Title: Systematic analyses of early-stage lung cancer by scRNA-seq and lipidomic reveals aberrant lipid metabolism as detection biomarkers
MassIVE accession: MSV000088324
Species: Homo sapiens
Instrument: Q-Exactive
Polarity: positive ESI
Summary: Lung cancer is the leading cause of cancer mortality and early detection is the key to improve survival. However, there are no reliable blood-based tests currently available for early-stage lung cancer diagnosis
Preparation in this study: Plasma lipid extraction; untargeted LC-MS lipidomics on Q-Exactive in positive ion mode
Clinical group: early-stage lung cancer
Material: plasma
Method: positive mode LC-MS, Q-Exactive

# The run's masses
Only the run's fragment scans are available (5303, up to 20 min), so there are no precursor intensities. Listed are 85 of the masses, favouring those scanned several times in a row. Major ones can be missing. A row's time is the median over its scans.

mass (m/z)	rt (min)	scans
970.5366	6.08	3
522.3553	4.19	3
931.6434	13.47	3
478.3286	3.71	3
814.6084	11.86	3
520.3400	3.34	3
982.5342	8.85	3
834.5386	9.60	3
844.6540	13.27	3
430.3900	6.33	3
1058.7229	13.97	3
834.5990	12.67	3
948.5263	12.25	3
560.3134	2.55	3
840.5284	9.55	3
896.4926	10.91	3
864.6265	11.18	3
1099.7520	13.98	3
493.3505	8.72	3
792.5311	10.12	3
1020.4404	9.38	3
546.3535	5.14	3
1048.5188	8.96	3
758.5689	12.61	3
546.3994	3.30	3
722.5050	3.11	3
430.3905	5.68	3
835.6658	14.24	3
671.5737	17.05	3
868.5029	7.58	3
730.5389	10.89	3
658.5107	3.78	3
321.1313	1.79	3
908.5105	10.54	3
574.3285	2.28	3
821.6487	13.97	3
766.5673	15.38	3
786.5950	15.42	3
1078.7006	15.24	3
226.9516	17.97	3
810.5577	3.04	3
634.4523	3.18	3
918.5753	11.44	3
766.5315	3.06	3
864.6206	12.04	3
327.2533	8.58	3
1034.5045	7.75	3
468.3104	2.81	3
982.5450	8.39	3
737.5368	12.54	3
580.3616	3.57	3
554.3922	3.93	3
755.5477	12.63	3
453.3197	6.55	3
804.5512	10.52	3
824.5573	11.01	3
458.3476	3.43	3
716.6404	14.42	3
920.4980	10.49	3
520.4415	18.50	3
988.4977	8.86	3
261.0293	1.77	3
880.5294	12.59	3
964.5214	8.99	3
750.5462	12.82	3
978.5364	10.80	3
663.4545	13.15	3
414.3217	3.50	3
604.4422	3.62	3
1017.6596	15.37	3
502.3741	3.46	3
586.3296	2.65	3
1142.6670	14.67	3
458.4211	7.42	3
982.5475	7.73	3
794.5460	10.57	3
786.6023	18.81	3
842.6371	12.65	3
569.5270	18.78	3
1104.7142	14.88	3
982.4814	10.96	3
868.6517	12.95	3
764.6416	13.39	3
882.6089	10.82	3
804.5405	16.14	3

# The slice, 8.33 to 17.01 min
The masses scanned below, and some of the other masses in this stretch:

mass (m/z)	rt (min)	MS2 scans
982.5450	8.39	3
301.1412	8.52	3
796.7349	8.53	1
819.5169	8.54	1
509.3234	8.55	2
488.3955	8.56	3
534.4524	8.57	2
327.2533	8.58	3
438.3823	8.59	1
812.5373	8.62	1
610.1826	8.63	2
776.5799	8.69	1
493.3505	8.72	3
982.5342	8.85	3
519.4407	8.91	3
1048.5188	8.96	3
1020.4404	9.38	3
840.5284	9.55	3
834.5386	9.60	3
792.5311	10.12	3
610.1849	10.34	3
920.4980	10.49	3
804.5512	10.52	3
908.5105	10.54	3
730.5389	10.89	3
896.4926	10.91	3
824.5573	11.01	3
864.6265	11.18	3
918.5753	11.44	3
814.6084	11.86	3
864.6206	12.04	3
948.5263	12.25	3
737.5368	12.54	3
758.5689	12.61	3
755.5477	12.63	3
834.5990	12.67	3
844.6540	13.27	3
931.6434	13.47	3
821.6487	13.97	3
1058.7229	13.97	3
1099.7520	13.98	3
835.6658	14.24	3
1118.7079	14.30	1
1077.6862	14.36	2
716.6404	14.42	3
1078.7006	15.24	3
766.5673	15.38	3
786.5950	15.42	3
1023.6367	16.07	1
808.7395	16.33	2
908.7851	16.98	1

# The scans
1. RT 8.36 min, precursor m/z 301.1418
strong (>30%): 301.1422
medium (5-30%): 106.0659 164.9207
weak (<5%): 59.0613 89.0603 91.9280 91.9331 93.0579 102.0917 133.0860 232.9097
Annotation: Low-mass fragments fit 106.0659 C7H8N+, 89.0603 C4H9O2+, 59.0613 C2H7N2+. Possible markers: 89.0603 (polyethylene glycol unit).

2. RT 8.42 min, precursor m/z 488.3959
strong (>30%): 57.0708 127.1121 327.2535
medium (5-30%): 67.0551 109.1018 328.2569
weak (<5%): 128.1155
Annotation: Ion formula probably C27H54NO6+.
Assigned peaks:
  m/z 57.0708 C4H9+
  m/z 67.0551 C5H7+
  m/z 109.1018 C8H13+
  m/z 127.1121 C8H15O+
  m/z 327.2535 C19H35O4+ (loss of C8H19NO2)

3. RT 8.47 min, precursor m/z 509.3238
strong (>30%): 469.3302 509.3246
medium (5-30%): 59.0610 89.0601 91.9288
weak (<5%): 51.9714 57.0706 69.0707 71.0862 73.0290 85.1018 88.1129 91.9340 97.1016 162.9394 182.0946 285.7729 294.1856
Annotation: Ion formula probably C27H50KO6+.
Assigned peaks:
  m/z 57.0706 C4H9+
  m/z 69.0707 C5H9+
  m/z 71.0862 C5H11+
  m/z 73.0290 C3H5O2+
  m/z 85.1018 C6H13+
  m/z 509.3246 C27H50KO6+ (precursor)

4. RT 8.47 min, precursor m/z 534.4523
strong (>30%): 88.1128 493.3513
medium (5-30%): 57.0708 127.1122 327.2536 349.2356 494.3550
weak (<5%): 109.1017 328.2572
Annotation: Low-mass fragments fit 88.1128 C5H14N+, 57.0708 C4H9+.

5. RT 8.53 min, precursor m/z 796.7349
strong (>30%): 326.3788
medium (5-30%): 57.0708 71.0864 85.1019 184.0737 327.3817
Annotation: Low-mass fragments fit 85.1019 C6H13+, 71.0864 C5H11+, 57.0708 C4H9+.

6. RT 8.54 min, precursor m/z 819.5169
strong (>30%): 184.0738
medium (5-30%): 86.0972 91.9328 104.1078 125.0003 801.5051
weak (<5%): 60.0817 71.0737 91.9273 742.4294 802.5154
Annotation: Low-mass fragments fit 104.1078 C5H14NO+, 86.0972 C5H12N+.

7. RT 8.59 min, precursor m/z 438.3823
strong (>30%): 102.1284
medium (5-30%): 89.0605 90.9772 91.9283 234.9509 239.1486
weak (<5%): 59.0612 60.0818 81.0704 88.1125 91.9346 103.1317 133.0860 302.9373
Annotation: Ion formula probably C23H52NO6+. Confidence 0.76. Class: Organooxygen compounds.
Assigned peaks:
  m/z 239.1486 C10H23O6+ (loss of C13H29N)

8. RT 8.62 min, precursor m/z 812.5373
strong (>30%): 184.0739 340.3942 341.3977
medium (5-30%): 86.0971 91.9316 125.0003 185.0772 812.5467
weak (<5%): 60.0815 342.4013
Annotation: Ion formula probably C44H77NO10P+. What was isolated is the M+2 isotope of that ion. Confidence 0.69.

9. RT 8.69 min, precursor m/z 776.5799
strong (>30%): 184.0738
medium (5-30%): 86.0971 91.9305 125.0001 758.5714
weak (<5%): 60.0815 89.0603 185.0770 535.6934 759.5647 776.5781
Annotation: C42H83NO9P+; most likely C42H82NO9P as [M+H]+. No structure assigned. Confidence 0.83. Class: Glycerophospholipids.
Assigned peaks:
  m/z 86.0971 C5H12N+
  m/z 125.0001 C2H6O4P+
  m/z 184.0738 C5H15NO4P+
  m/z 758.5714 C42H81NO8P+ (loss of H2O)
  m/z 776.5781 C42H83NO9P+ (precursor)

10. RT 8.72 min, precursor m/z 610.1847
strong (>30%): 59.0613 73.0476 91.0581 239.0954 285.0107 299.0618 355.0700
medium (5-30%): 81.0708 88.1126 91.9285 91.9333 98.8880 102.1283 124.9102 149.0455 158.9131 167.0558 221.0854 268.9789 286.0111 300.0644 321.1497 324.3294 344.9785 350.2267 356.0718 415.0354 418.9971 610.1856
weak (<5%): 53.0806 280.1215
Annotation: Reads as siloxane background ion. Confidence 0.95.

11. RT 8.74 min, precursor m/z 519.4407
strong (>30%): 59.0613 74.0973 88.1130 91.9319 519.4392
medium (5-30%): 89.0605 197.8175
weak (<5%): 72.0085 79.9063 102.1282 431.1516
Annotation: The ion is C31H60NaO4+. This ion alone may not settle the call. Some main peaks are unassigned, so the spectrum may be mixed.

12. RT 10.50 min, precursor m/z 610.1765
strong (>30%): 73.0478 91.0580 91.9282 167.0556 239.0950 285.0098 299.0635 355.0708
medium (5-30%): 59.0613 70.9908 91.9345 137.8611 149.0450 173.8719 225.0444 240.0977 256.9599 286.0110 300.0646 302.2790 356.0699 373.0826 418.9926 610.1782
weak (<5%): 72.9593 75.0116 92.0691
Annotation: Reads as siloxane background ion. Confidence 0.95.

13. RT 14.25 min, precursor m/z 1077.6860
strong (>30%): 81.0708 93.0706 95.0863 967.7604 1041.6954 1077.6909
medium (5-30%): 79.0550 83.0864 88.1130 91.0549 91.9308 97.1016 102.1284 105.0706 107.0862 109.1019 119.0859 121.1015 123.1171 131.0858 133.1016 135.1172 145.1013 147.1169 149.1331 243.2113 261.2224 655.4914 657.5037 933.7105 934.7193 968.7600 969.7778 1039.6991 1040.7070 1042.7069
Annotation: Low-mass fragments fit 149.1331 C11H17+, 147.1169 C11H15+, 145.1013 C11H13+, 135.1172 C10H15+, 133.1016 C10H13+, 131.0858 C10H11+, 123.1171 C9H15+, 121.1015 C9H13+, 119.0859 C9H11+, 109.1019 C8H13+, 107.0862 C8H11+, 105.0706 C8H9+, 102.1284 C6H16N+, 97.1016 C7H13+, 95.0863 C7H11+, 93.0706 C7H9+, 91.0549 C7H7+, 88.1130 C5H14N+, 83.0864 C6H11+, 81.0708 C6H9+, 79.0550 C6H7+. Possible markers: 91.0549 (benzyl or tropylium).

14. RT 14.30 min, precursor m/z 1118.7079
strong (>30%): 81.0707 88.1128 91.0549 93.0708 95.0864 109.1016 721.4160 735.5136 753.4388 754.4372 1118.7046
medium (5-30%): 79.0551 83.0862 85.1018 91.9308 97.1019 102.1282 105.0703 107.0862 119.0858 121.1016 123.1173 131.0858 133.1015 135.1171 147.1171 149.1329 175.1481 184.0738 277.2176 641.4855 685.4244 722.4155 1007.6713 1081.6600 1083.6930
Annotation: Low-mass fragments fit 149.1329 C11H17+, 147.1171 C11H15+, 135.1171 C10H15+, 133.1015 C10H13+, 131.0858 C10H11+, 123.1173 C9H15+, 121.1016 C9H13+, 119.0858 C9H11+, 109.1016 C8H13+, 107.0862 C8H11+, 105.0703 C8H9+, 102.1282 C6H16N+, 97.1019 C7H13+, 95.0864 C7H11+, 93.0708 C7H9+, 91.0549 C7H7+, 88.1128 C5H14N+, 85.1018 C6H13+, 83.0862 C6H11+, 81.0707 C6H9+, 79.0551 C6H7+. Possible markers: 91.0549 (benzyl or tropylium).

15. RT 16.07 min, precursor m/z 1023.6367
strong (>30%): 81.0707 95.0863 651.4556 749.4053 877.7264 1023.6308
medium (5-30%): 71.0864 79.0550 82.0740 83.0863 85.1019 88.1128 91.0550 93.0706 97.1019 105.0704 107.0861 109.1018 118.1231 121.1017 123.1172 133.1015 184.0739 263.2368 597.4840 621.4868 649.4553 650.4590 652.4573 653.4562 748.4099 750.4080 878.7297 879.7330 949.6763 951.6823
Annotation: Low-mass fragments fit 133.1015 C10H13+, 123.1172 C9H15+, 121.1017 C9H13+, 118.1231 C6H16NO+, 109.1018 C8H13+, 107.0861 C8H11+, 105.0704 C8H9+, 97.1019 C7H13+, 95.0863 C7H11+, 93.0706 C7H9+, 91.0550 C7H7+, 88.1128 C5H14N+, 85.1019 C6H13+, 83.0863 C6H11+, 81.0707 C6H9+, 79.0550 C6H7+, 71.0864 C5H11+.

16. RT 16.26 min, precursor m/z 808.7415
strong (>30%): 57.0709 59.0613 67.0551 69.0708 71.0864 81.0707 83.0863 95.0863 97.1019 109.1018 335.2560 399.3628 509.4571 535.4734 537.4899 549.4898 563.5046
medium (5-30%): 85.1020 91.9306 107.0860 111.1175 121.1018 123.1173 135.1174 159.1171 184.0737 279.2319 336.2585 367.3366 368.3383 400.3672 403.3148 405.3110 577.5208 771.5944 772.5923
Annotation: triacylglycerol; TG 47:1; C50H94O6; [M+NH4]+.
Assigned peaks:
  m/z 57.0709 C4H9+
  m/z 67.0551 C5H7+
  m/z 69.0708 C5H9+
  m/z 71.0864 C5H11+
  m/z 81.0707 C6H9+
  m/z 83.0863 C6H11+
  m/z 85.1020 C6H13+
  m/z 95.0863 C7H11+
  m/z 97.1019 C7H13+
  m/z 107.0860 C8H11+
  m/z 109.1018 C8H13+
  m/z 111.1175 C8H15+
  m/z 121.1018 C9H13+
  m/z 123.1173 C9H15+
  m/z 135.1174 C10H15+
  m/z 159.1171 C12H15+
  m/z 279.2319 C18H31O2+
  m/z 367.3366 C27H43+
  m/z 399.3628 C28H47O+
  m/z 509.4571 C32H61O4+
  m/z 535.4734 C34H63O4+
  m/z 537.4899 C34H65O4+
  m/z 549.4898 C35H65O4+
  m/z 563.5046 C36H67O4+
  m/z 577.5208 C37H69O4+

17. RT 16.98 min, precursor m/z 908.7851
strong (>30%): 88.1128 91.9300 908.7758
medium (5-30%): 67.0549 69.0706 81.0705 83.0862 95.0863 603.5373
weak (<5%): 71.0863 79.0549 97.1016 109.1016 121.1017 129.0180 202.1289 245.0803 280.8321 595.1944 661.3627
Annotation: Low-mass fragments fit 121.1017 C9H13+, 109.1016 C8H13+, 97.1016 C7H13+, 95.0863 C7H11+, 88.1128 C5H14N+, 83.0862 C6H11+, 81.0705 C6H9+, 79.0549 C6H7+, 71.0863 C5H11+, 69.0706 C5H9+, 67.0549 C5H7+.

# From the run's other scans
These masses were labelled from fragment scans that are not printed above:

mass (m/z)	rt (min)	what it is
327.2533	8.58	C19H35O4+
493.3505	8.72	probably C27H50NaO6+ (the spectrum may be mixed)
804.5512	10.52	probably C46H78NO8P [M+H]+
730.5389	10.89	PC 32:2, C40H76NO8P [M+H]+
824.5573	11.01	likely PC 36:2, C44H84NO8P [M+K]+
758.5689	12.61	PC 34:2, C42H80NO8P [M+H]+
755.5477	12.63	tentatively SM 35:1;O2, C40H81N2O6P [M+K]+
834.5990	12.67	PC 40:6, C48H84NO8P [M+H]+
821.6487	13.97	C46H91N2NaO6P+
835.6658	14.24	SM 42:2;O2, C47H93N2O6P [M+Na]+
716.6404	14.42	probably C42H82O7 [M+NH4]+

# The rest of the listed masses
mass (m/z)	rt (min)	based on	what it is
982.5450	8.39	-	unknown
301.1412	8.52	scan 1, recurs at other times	unknown (perhaps background, or a peak's tail)
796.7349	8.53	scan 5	unknown
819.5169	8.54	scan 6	unknown
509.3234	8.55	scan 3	tentatively C27H50KO6+
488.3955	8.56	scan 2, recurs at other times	tentatively C27H54NO6+ (perhaps background, or a peak's tail)
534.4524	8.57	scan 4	unknown
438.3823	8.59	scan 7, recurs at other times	tentatively C23H52NO6+ (perhaps background, or a peak's tail)
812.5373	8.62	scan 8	perhaps an isotope peak of C44H77NO10P+
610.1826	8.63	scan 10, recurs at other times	probably a siloxane background ion (perhaps background, or a peak's tail)
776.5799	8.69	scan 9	probably C42H82NO9P [M+H]+
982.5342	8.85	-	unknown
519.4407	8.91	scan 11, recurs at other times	probably C31H60NaO4+ (the spectrum may be mixed) (perhaps background, or a peak's tail)
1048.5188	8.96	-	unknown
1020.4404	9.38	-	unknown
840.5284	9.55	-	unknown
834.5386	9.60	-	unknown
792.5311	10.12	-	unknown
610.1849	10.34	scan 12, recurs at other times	probably a siloxane background ion (perhaps background, or a peak's tail)
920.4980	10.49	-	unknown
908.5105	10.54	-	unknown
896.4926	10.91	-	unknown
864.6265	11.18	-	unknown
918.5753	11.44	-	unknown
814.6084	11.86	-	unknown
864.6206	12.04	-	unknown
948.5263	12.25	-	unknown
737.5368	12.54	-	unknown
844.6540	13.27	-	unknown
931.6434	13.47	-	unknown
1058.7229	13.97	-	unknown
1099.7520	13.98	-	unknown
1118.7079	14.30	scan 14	unknown
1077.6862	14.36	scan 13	unknown
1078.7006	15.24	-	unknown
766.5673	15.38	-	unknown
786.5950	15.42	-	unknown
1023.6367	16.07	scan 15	unknown
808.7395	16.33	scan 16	TG 47:1, C50H94O6 [M+NH4]+
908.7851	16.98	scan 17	unknown